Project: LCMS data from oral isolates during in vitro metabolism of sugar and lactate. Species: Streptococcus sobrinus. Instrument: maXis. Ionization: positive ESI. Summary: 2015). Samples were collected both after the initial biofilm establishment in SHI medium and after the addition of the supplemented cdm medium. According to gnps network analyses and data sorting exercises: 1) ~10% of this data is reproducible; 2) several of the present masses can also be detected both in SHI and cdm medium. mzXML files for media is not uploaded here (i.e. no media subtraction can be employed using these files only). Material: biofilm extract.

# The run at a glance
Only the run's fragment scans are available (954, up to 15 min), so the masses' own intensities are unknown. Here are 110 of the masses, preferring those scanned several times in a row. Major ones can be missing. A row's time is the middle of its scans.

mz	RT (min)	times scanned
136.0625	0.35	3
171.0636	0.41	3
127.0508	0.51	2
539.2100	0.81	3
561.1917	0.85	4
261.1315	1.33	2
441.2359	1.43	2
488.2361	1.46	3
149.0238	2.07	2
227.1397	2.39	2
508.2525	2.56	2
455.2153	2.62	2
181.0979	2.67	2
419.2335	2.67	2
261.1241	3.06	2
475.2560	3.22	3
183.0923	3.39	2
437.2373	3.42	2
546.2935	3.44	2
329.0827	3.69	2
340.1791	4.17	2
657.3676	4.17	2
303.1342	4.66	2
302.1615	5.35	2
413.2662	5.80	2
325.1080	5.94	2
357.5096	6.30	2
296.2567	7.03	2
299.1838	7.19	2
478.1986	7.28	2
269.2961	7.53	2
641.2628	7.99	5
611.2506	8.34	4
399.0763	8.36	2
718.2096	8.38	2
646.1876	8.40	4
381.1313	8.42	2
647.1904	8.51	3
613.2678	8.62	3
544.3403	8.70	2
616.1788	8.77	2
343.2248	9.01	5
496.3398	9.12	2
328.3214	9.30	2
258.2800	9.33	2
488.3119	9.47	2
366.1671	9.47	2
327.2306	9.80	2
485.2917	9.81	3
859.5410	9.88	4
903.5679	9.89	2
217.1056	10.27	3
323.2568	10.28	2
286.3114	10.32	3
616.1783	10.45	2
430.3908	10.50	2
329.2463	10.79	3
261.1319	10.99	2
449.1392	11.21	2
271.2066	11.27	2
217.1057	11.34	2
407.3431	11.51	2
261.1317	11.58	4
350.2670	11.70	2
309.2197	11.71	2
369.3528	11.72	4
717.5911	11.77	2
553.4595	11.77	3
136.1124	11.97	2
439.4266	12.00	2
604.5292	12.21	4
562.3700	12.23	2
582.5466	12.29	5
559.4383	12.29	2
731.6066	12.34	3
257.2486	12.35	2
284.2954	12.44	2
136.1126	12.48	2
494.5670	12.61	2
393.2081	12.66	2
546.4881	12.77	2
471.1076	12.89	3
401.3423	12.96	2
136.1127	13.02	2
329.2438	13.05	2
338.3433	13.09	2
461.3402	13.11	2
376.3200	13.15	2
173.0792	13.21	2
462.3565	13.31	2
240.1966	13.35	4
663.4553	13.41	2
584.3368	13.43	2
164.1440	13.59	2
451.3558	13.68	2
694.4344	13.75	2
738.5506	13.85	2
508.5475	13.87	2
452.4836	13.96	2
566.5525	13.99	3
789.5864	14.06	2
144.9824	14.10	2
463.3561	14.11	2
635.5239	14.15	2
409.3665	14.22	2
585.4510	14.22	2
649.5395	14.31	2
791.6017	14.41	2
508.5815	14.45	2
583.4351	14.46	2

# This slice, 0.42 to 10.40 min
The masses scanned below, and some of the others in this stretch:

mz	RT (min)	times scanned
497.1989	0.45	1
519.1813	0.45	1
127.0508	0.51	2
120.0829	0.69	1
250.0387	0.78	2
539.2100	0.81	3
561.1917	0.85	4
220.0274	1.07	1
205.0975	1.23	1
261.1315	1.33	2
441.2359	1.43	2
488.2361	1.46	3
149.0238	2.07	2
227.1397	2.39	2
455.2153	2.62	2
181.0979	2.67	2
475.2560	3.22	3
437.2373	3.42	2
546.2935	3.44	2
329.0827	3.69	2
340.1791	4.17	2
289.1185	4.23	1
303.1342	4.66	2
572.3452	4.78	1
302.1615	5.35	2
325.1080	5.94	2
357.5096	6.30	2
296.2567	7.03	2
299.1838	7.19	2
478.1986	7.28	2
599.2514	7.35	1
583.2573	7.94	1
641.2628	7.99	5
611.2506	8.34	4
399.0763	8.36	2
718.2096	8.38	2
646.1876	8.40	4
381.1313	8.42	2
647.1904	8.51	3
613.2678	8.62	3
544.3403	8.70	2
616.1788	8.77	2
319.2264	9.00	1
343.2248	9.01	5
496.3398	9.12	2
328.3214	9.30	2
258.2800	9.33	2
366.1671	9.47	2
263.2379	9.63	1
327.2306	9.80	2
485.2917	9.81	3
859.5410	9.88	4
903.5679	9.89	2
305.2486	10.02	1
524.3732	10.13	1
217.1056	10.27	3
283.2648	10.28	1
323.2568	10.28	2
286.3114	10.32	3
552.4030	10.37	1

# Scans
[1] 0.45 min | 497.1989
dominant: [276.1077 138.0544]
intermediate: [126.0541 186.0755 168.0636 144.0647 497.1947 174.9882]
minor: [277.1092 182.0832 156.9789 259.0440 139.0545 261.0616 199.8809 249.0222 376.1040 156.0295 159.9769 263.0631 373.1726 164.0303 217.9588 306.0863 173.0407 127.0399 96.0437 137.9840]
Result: Likely formula C19H32N2O13 ([M+H]+, ion C19H33N2O13+).
Possible structures for C19H32N2O13 [M+H]+ (probability):
  19% beta-MurNAc-(1->4)-GlcpNAc, CC(=O)NC1C(O)OC(CO)C(OC2OC(CO)C(O)C(OC(C)C(=O)O)C2NC(C)=O)C1O
  8% (NAG)(NAM)-None, CC(=O)NC1C(OC2C(CO)OC(O)C(NC(C)=O)C2OC(C)C(=O)O)OC(CO)C(O)C1O
  4% CC(=O)NC1C(O)OC(CO)C(O)C1OC1OC(C(=O)NC(C(=O)O)C(C)C)C(O)C(O)C1O (in silico)
  69% something else
Peaks:
  96.0437 = C5H6NO+
  126.0541 = C6H8NO2+
  127.0399 = C6H7O3+
  138.0544 = C7H8NO2+
  139.0545 = C11H7+
  144.0647 = C6H10NO3+
  156.0295 = C6H6NO4+
  168.0636 = C8H10NO3+
  173.0407 = C2H9N2O7+
  174.9882 = C5H3O7+
  186.0755 = C8H12NO4+
  259.0440 = C10H11O8+
  261.0616 = C10H13O8+
  276.1077 = C11H18NO7+
  376.1040 = C11H22NO13+ (C8H11N lost)
  497.1947 = precursor

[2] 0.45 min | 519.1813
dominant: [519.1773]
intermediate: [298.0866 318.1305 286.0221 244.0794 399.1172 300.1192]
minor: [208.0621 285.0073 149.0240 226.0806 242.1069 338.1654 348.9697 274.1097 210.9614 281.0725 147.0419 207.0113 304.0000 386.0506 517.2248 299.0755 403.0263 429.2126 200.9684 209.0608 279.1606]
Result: Comes out with scan 1, and together they fit one molecule, C19H32N2O13, as [M+H]+ there and [M+Na]+ here. That would make the ion C19H32N2NaO13+.
Peaks:
  149.0240 = C8H5O3+
  209.0608 = C14H9O2+
  210.9614 = C4N2NaO7+
  279.1606 = C16H23O4+
  298.0866 = C11H17NNaO7+
  519.1773 = precursor

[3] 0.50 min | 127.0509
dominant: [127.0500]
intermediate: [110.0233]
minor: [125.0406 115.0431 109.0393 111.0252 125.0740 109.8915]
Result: Tentatively Thymine, Cc1cnc(O)nc1O (C5H6N2O2, [M+H]+).
Possible structures for C5H6N2O2 [M+H]+ (probability):
  56% Thymine, Cc1cnc(O)nc1O
  3% 6-methyl-1H-pyrimidine-2,4-dione, Cc1cc(=O)[nH]c(=O)[nH]1
  41% something else
Peaks:
  109.0393 = C5H5N2O+ (H2O lost)
  110.0233 = C5H4NO2+ (NH3 lost)
  127.0500 = precursor

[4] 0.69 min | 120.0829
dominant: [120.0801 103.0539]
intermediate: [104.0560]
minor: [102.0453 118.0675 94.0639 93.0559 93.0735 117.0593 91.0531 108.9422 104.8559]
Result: The ion is C8H10N+.
Peaks:
  91.0531 = C7H7+ (CH3N lost)
  94.0639 = C6H8N+ (C2H2 lost)
  103.0539 = C8H7+ (NH3 lost)
  120.0801 = precursor

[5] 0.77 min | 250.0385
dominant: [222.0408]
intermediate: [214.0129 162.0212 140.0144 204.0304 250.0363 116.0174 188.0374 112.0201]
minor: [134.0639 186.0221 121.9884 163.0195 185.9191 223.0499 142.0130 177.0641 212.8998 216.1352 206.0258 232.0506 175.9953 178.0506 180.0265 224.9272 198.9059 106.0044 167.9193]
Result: Tentative composition C8H12NO6S+. A better scan would help confirm this.
Peaks:
  112.0201 = C5H6NS+ (C3H6O6 lost)
  116.0174 = C4H6NOS+ (C4H6O5 lost)
  134.0639 = C5H12NOS+ (C3O5 lost)
  140.0144 = C6H6NOS+ (C2H6O5 lost)
  142.0130 = C5H4NO4+ (C3H8O2S lost)
  162.0212 = C5H8NO3S+ (C3H4O3 lost)
  186.0221 = C7H8NO3S+ (CH2O2 + H2O lost)
  188.0374 = C7H10NO3S+ (CH2O3 lost)
  204.0304 = C7H10NO4S+ (CH2O2 lost)
  222.0408 = C7H12NO5S+ (CO lost)
  250.0363 = precursor

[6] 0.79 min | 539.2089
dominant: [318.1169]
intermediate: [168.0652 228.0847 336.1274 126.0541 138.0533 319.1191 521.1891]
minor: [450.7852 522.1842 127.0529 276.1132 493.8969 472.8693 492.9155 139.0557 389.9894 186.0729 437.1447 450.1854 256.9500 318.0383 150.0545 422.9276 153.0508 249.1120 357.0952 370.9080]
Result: Tentative composition C21H35N2O14+.
Peaks:
  126.0541 = C6H8NO2+
  127.0529 = C10H7+
  138.0533 = C7H8NO2+
  150.0545 = C8H8NO2+
  153.0508 = C3H9N2O5+
  168.0652 = C8H10NO3+
  228.0847 = C10H14NO5+
  249.1120 = C14H17O4+
  256.9500 = C3HN2O12+
  318.1169 = C13H20NO8+
  336.1274 = C13H22NO9+
  450.1854 = C15H32NO14+ (C6H3N lost)
  522.1842 = C21H32NO14+ (NH3 lost)

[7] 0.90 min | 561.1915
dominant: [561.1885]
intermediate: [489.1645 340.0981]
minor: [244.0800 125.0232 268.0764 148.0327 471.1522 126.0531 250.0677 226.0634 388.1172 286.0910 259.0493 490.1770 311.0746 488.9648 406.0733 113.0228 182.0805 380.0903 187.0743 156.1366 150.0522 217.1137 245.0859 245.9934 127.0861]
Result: Tentative composition C21H34N2NaO14+. A better scan would help confirm this.
Possible structures for C21H34N2O14 [M+Na]+ (probability):
  8% CC(=O)NC1C(O)OC(CO)C(OC2OC(COC(C)=O)C(O)C(OC(C)C(=O)O)C2NC(C)=O)C1O (in silico)
  7% (NAG)(DAM)-None, CC(=O)NC1C(OC2C(COC(C)=O)OC(O)C(NC(C)=O)C2OC(C)C(=O)O)OC(CO)C(O)C1O
  3% (DAG)(NAM)-None, CC(=O)NC1C(OC2C(CO)OC(O)C(NC(C)=O)C2OC(C)C(=O)O)OC(COC(C)=O)C(O)C1O
  82% something else
Peaks:
  113.0228 = C5H5O3+
  125.0232 = C6H5O3+
  127.0861 = C6H11N2O+
  150.0522 = C6H9NNaO2+
  156.1366 = C9H18NO+
  217.1137 = C7H18N2NaO4+
  388.1172 = C14H23NNaO10+ (C7H11NO4 lost)
  561.1885 = precursor

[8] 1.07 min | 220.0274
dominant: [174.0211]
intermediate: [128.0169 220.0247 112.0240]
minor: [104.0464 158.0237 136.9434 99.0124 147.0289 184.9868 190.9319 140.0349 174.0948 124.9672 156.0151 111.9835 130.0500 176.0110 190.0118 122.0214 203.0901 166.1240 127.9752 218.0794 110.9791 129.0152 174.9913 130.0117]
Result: Tentative composition C7H10NO5S+.
Peaks:
  111.9835 = C4H2NOS+ (C3H8O4 lost)
  112.0240 = CH6NO5+ (C6H4S lost)
  128.0169 = C5H6NOS+ (C2H4O4 lost)
  130.0117 = C4H4NO4+ (C3H6OS lost)
  130.0500 = C5H8NO3+ (C2H2O2S lost)
  140.0349 = C6H6NO3+ (CH4O2S lost)
  147.0289 = C5H7O5+ (C2H3NS lost)
  174.0211 = C6H8NO3S+ (CH2O2 lost)
  220.0247 = precursor

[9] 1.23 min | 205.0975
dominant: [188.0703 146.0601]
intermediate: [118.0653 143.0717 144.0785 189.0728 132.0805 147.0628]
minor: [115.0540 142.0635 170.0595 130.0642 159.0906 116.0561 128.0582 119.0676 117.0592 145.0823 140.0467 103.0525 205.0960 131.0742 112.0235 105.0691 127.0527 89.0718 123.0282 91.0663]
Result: [M+H]+ of C11H12N2O2. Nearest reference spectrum Tryptophan, c1cccc2c(CC(N)C(=O)O)c[nH]c12; the fit is partial, so an isomer is as likely.
Peaks:
  115.0540 = C9H7+ (C2H6N2O2 lost)
  118.0653 = C8H8N+ (C3H5NO2 lost)
  130.0642 = C9H8N+ (C2H5NO2 lost)
  132.0805 = C9H10N+ (C2H3NO2 lost)
  142.0635 = C10H8N+ (CH5NO2 lost)
  144.0785 = C10H10N+ (CH3NO2 lost)
  146.0601 = C9H8NO+ (C2H5NO lost)
  159.0906 = C10H11N2+ (CH2O2 lost)
  170.0595 = C11H8NO+ (H2O + NH3 lost)
  188.0703 = C11H10NO2+ (NH3 lost)
  205.0960 = precursor

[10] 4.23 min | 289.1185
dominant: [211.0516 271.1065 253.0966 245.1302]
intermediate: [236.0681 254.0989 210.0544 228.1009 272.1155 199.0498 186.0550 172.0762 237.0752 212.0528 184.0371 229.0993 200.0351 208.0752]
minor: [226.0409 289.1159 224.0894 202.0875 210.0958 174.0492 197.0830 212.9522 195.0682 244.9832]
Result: Tentative composition C15H17N2O4+.
Possible structures for C15H16N2O4 [M+H]+ (probability):
  31% Apaziquone, Cn1c(C=CCO)c(CO)c2c1C(=O)C=C(N1CC1)C2=O
  8% CNc1ccc(O)c2c1C(O)c1c(O)ccc(N)c1C2O
  61% something else
Peaks:
  172.0762 = C11H10NO+ (C4H7NO3 lost)
  184.0371 = C11H6NO2+ (C4H11NO2 lost)
  186.0550 = C11H8NO2+ (C4H9NO2 lost)
  199.0498 = C11H7N2O2+ (C4H10O2 lost)
  200.0351 = C11H6NO3+ (C4H11NO lost)
  202.0875 = C12H12NO2+ (C3H5NO2 lost)
  208.0752 = C14H10NO+
  210.0544 = C13H8NO2+
  211.0516 = C12H7N2O2+
  224.0894 = C11H14NO4+ (C4H3N lost)
  228.1009 = C14H14NO2+ (CH3NO2 lost)
  229.0993 = C13H13N2O2+ (C2H4O2 lost)
  236.0681 = C15H10NO2+ (2 H2O + NH3 lost)
  245.1302 = C14H17N2O2+ (CO2 lost)
  253.0966 = C15H13N2O2+ (2 H2O lost)
  271.1065 = C15H15N2O3+ (H2O lost)
  289.1159 = precursor

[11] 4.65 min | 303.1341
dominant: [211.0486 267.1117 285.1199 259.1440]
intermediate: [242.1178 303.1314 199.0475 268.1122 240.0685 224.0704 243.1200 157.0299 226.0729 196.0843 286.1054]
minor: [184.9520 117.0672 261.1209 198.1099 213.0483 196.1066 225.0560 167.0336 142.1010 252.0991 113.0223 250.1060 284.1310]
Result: Precursor loses NH3 to 286.1054, H2O to 285.1199, 2 H2O to 267.1117, CO2 to 259.1440.

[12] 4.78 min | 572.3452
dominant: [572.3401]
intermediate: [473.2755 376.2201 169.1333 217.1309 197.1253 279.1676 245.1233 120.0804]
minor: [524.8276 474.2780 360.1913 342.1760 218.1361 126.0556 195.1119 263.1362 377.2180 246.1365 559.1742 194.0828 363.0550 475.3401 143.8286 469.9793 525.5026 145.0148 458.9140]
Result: Likely formula C30H45N5O6 ([M+H]+, ion C30H46N5O6+). A better scan would help confirm this.
Possible structures for C30H45N5O6 [M+H]+ (probability):
  45% CC(C)CC(NC(=O)C(Cc1ccccc1)NC(=O)C1CCCN1C(=O)C1CCCN1C(=O)C(N)C(C)C)C(=O)O
  4% CCC(C)C(NC(=O)C(Cc1ccccc1)NC(=O)C1CCCN1C(=O)C1CCCN1C(=O)C(N)C(C)C)C(=O)O (in silico)
  51% something else
Peaks:
  120.0804 = C8H10N+
  126.0556 = C6H8NO2+
  169.1333 = C9H17N2O+
  195.1119 = C10H15N2O2+
  197.1253 = C5H17N4O4+
  245.1233 = C9H17N4O4+
  246.1365 = C12H16N5O+
  342.1760 = C14H24N5O5+
  360.1913 = C19H26N3O4+
  473.2755 = C25H37N4O5+ (C5H9NO lost)
  572.3401 = precursor

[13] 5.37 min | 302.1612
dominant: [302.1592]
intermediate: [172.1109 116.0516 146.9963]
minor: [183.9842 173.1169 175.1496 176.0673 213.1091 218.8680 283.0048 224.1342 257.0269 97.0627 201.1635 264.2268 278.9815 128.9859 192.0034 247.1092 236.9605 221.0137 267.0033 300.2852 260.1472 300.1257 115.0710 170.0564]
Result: Precursor loses C2H2O to 260.1472, C5H7NO3 to 173.1169.

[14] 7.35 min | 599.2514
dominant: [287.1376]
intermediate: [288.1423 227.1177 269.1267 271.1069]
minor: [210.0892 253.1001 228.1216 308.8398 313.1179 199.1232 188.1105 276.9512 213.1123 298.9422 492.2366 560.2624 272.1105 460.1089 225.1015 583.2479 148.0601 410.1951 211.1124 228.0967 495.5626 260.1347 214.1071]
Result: Tentative composition C33H35N4O7+. Likely class: Tetrapyrroles and derivatives.
Possible structures for C33H34N4O7 [M+H]+ (probability):
  20% C=CC1=C(C)C(=Cc2[nH]c(C(=O)c3[nH]c(C=C4NC(=O)C(C)=C4C=C)c(C)c3CCC(=O)O)c(CCC(=O)O)c2C)NC1=O
  80% something else
Peaks:
  148.0601 = C5H10NO4+
  199.1232 = C13H15N2+
  211.1124 = C15H15O+
  214.1071 = C10H16NO4+
  225.1015 = C14H13N2O+
  227.1177 = C14H15N2O+
  228.0967 = C9H14N3O4+
  271.1069 = C15H15N2O3+
  460.1089 = C24H18N3O7+ (C9H17N lost)

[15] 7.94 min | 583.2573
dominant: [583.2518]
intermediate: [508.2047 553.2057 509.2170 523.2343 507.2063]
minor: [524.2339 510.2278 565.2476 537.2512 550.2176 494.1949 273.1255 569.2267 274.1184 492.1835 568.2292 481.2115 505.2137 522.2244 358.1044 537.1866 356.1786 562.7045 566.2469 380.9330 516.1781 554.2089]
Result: Likely formula C33H34N4O6 ([M+H]+, ion C33H35N4O6+).
Possible structures for C33H34N4O6 [M+H]+ (probability):
  15% C=CC1=C(C)C(=Cc2[nH]c(C=C3NC(=O)C(CCC(=O)O)=C3C)c(C)c2C=C)N=C1C=C1NC(=O)C(CCC(=O)O)=C1C
  10% C=CC1=C(C)C(=O)NC1=CC1=NC2=Cc3c(C)c(CCC(=O)O)c(C=C4NC(=O)C(C)=C4CCC(=O)O)n3CCC2=C1C
  7% C=Cc1c(C)c2n(c1=CC1=NC(=O)C(CCC(=O)O)=C1C)CCc1c([nH]c(C=C3NC(=O)C(CCC(=O)O)=C3C)c1C)C=2
  4% C=CC1=C(C=c2[nH]c(=CC3=NC(=CC4=NC(=O)C(C)=C4CCC(=O)O)C(CCC(=O)O)=C3C)c(C=C)c2C)NC(=O)C1C
  64% something else
Peaks:
  274.1184 = C14H16N3O3+
  492.1835 = C31H26NO5+ (C2H9N3O lost)
  494.1949 = C31H28NO5+ (C2H7N3O lost)
  505.2137 = C32H29N2O4+ (CH6N2O2 lost)
  507.2063 = C30H27N4O4+ (C3H8O2 lost)
  508.2047 = C32H30NO5+ (CH5N3O lost)
  509.2170 = C30H29N4O4+ (C3H6O2 lost)
  510.2278 = C32H32NO5+ (CH3N3O lost)
  523.2343 = C31H31N4O4+ (C2H4O2 lost)
  537.2512 = C32H33N4O4+ (CH2O2 lost)
  553.2057 = C31H29N4O6+ (C2H6 lost)
  565.2476 = C33H33N4O5+ (H2O lost)
  583.2518 = precursor

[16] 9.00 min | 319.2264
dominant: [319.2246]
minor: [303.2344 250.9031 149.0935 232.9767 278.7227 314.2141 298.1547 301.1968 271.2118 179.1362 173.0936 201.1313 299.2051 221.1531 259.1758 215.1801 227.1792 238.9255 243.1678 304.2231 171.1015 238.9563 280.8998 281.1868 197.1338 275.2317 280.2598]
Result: Tentative composition C20H31O3+. A better scan would help confirm this.

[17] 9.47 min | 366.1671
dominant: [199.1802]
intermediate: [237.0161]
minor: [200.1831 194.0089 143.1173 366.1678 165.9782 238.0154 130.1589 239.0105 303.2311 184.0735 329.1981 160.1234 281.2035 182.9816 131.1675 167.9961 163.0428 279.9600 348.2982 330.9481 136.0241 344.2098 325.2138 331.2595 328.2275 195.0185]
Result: Likely formula C18H27N3OS2 ([M+H]+, ion C18H28N3OS2+).
Peaks:
  130.1589 = C8H20N+
  143.1173 = C7H15N2O+
  165.9782 = C7H4NS2+
  194.0089 = C9H8NS2+ (C9H20N2O lost)
  199.1802 = C11H23N2O+ (C7H5NS2 lost)
  237.0161 = C10H9N2OS2+ (C8H19N lost)
  366.1678 = precursor

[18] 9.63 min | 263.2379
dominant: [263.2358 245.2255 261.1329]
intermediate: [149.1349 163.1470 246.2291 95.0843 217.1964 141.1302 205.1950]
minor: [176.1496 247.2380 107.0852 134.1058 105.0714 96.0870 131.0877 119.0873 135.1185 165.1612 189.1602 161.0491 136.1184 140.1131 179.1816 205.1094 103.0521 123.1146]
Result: The ion is C18H31O+. Some main peaks are unassigned, so the spectrum may be mixed.

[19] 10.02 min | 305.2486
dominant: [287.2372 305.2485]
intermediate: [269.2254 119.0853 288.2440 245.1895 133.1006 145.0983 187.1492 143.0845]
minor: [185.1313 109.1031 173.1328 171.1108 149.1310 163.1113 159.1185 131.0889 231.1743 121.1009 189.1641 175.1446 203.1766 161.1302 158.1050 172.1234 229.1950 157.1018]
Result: Likely formula C20H32O2 ([M+H]+, ion C20H33O2+).
Possible structures for C20H32O2 [M+H]+ (probability):
  16% mestanolone, CC12CCC(=O)CC1CCC1C2CCC2(C)C1CCC2(C)O
  7% cladiellin (cladiella-6Z,11(17)-dien-3-ol), C=C1CCC(C(C)C)C2C1C1CC(C)=CCCC(C)(O)C2O1
  77% something else
Peaks:
  119.0853 = C9H11+ (C11H22O2 lost)
  121.1009 = C9H13+ (C11H20O2 lost)
  133.1006 = C10H13+ (C10H20O2 lost)
  143.0845 = C11H11+
  149.1310 = C11H17+ (C9H16O2 lost)
  157.1018 = C12H13+
  161.1302 = C12H17+ (C8H16O2 lost)
  163.1113 = C11H15O+ (C9H18O lost)
  173.1328 = C13H17+ (C7H16O2 lost)
  187.1492 = C14H19+ (C6H14O2 lost)
  189.1641 = C14H21+ (C6H12O2 lost)
  203.1766 = C15H23+ (C5H10O2 lost)
  229.1950 = C17H25+ (C3H8O2 lost)
  231.1743 = C16H23O+ (C4H10O lost)
  245.1895 = C17H25O+ (C3H8O lost)
  269.2254 = C20H29+ (2 H2O lost)
  287.2372 = C20H31O+ (H2O lost)
  305.2485 = precursor

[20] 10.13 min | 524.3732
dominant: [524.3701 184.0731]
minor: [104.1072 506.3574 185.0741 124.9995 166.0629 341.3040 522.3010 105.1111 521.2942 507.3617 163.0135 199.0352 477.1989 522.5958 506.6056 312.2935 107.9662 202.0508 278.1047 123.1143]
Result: LPC 18:0, C26H54NO7P, [M+H]+; lysophosphatidylcholine by its class-specific fragments.
Peaks:
  104.1072 = C5H14NO+
  124.9995 = C2H6O4P+
  506.3574 = C26H53NO6P+ (H2O lost)
  524.3701 = precursor

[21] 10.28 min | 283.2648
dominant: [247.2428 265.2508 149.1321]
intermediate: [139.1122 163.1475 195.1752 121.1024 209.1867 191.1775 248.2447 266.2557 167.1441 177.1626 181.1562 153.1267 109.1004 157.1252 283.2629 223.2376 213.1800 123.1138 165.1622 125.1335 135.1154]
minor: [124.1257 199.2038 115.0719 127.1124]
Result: The ion is C18H35O2+.
Peaks:
  109.1004 = C8H13+ (C10H22O2 lost)
  121.1024 = C9H13+
  125.1335 = C9H17+ (C9H18O2 lost)
  127.1124 = C8H15O+ (C10H20O lost)
  135.1154 = C10H15+
  139.1122 = C9H15O+ (C9H20O lost)
  149.1321 = C11H17+
  153.1267 = C10H17O+ (C8H18O lost)
  165.1622 = C12H21+ (C6H14O2 lost)
  167.1441 = C11H19O+ (C7H16O lost)
  181.1562 = C12H21O+ (C6H14O lost)
  195.1752 = C13H23O+ (C5H12O lost)
  199.2038 = C13H27O+ (C5H8O lost)
  247.2428 = C18H31+ (2 H2O lost)
  265.2508 = C18H33O+ (H2O lost)
  283.2629 = precursor

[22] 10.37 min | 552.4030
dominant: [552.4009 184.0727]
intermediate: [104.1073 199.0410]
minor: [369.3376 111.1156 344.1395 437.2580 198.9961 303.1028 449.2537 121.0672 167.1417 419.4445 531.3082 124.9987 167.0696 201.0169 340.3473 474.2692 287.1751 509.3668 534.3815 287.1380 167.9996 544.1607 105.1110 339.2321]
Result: lysophosphatidylcholine; LPC 20:0; C28H58NO7P; [M+H]+.
Peaks:
  104.1073 = C5H14NO+
  111.1156 = C8H15+
  124.9987 = C2H6O4P+
  167.0696 = C9H11O3+
  167.1417 = C11H19O+
  184.0727 = C5H15NO4P+
  287.1380 = C14H24O4P+
  287.1751 = C15H28O3P+
  339.2321 = C16H36O5P+
  369.3376 = C23H45O3+ (C5H14NO4P lost)
  552.4009 = precursor

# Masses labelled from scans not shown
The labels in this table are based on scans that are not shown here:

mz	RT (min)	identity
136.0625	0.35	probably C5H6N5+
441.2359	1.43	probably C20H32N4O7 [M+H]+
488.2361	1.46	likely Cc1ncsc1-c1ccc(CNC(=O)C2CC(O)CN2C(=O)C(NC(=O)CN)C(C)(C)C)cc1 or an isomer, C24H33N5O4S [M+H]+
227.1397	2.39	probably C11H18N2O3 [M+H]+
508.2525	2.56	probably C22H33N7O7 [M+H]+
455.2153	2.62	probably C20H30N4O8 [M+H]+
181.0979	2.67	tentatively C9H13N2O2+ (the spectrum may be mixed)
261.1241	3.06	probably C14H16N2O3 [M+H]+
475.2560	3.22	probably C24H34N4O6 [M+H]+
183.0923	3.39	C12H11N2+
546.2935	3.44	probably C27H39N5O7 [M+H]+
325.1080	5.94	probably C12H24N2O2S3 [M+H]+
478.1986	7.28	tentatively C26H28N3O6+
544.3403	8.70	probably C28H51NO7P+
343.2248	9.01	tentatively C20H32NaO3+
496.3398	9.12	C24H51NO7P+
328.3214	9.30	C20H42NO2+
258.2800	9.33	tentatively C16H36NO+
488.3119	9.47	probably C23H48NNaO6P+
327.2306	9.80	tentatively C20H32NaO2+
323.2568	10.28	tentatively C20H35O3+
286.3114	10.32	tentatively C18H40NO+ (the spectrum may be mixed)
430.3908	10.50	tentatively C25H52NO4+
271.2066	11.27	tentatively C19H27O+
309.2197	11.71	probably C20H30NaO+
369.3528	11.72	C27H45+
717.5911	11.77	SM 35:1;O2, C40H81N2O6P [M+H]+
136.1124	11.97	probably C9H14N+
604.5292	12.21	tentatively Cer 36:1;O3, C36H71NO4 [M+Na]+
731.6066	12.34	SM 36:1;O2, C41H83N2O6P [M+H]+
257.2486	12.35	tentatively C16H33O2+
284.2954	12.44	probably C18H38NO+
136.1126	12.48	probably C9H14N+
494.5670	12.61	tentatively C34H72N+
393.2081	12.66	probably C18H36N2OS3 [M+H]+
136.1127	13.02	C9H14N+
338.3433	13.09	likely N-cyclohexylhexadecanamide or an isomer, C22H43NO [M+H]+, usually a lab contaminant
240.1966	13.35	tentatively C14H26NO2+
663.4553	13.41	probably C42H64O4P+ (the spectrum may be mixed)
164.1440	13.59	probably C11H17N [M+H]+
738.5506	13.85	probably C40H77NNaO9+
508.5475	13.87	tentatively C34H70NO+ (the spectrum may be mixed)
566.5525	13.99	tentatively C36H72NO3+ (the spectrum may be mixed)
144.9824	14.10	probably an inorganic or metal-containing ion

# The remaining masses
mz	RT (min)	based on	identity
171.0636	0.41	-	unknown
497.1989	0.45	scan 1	probably C19H32N2O13 [M+H]+
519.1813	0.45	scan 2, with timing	probably [M+Na]+ of the molecule that gives 497.1989 (C19H32N2O13)
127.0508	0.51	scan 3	tentatively Thymine, C5H6N2O2 [M+H]+
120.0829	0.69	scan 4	C8H10N+
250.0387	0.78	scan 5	tentatively C8H12NO6S+
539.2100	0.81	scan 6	tentatively C21H35N2O14+
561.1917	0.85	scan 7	tentatively C21H34N2NaO14+
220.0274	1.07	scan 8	tentatively C7H10NO5S+
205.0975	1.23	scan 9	tentatively Tryptophan or an isomer, C11H12N2O2 [M+H]+
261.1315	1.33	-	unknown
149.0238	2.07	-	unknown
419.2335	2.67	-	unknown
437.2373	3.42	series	likely a PEG-type polymer or detergent, one of a series 44.026 Da apart in neutral mass
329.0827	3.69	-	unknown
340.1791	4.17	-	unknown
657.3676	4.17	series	likely a PEG-type polymer or detergent, one of a series 44.026 Da apart in neutral mass
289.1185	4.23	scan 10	tentatively C15H17N2O4+
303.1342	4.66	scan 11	unknown
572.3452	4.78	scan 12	probably C30H45N5O6 [M+H]+
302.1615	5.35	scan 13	unknown
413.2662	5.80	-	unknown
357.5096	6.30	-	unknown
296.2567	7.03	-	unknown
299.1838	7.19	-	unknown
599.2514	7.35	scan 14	tentatively C33H35N4O7+
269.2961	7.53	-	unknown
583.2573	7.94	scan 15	probably C33H34N4O6 [M+H]+
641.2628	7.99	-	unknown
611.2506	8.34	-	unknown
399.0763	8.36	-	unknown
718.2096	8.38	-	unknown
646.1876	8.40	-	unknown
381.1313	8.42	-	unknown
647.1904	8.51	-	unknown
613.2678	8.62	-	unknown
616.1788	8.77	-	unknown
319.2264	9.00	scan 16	tentatively C20H31O3+
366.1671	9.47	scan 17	probably C18H27N3OS2 [M+H]+
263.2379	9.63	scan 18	probably C18H31O+ (the spectrum may be mixed)
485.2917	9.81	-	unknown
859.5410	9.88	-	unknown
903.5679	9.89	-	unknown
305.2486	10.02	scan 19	probably C20H32O2 [M+H]+
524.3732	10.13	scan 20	LPC 18:0, C26H54NO7P [M+H]+
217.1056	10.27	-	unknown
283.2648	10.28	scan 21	C18H35O2+
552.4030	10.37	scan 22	LPC 20:0, C28H58NO7P [M+H]+
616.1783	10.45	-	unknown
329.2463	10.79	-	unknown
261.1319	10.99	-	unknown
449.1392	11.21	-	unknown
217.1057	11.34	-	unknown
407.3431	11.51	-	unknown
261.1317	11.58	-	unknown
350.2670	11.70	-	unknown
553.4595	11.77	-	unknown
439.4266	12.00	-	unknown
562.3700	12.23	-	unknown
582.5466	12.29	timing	probably [M+H]+ of the molecule that gives 604.5292 (tentatively Cer 36:1;O3)
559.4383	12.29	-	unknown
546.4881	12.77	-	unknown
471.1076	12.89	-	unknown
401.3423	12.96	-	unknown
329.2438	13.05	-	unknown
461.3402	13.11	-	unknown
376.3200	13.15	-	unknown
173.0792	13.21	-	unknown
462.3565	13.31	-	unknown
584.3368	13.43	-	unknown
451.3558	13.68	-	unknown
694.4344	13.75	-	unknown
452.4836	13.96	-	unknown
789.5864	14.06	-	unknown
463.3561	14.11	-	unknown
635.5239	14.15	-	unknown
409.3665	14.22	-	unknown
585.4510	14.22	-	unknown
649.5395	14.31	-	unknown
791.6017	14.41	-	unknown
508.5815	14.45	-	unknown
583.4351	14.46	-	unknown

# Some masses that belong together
- At 0.45 min, 2 masses probably come from one molecule, C19H32N2O13: 497.1989 [M+H]+ and 519.1813 [M+Na]+.
- At 12.21 min, 2 masses probably come from one molecule, tentatively Cer 36:1;O3 (C36H71NO4): 604.5292 [M+Na]+ and 582.5466 [M+H]+.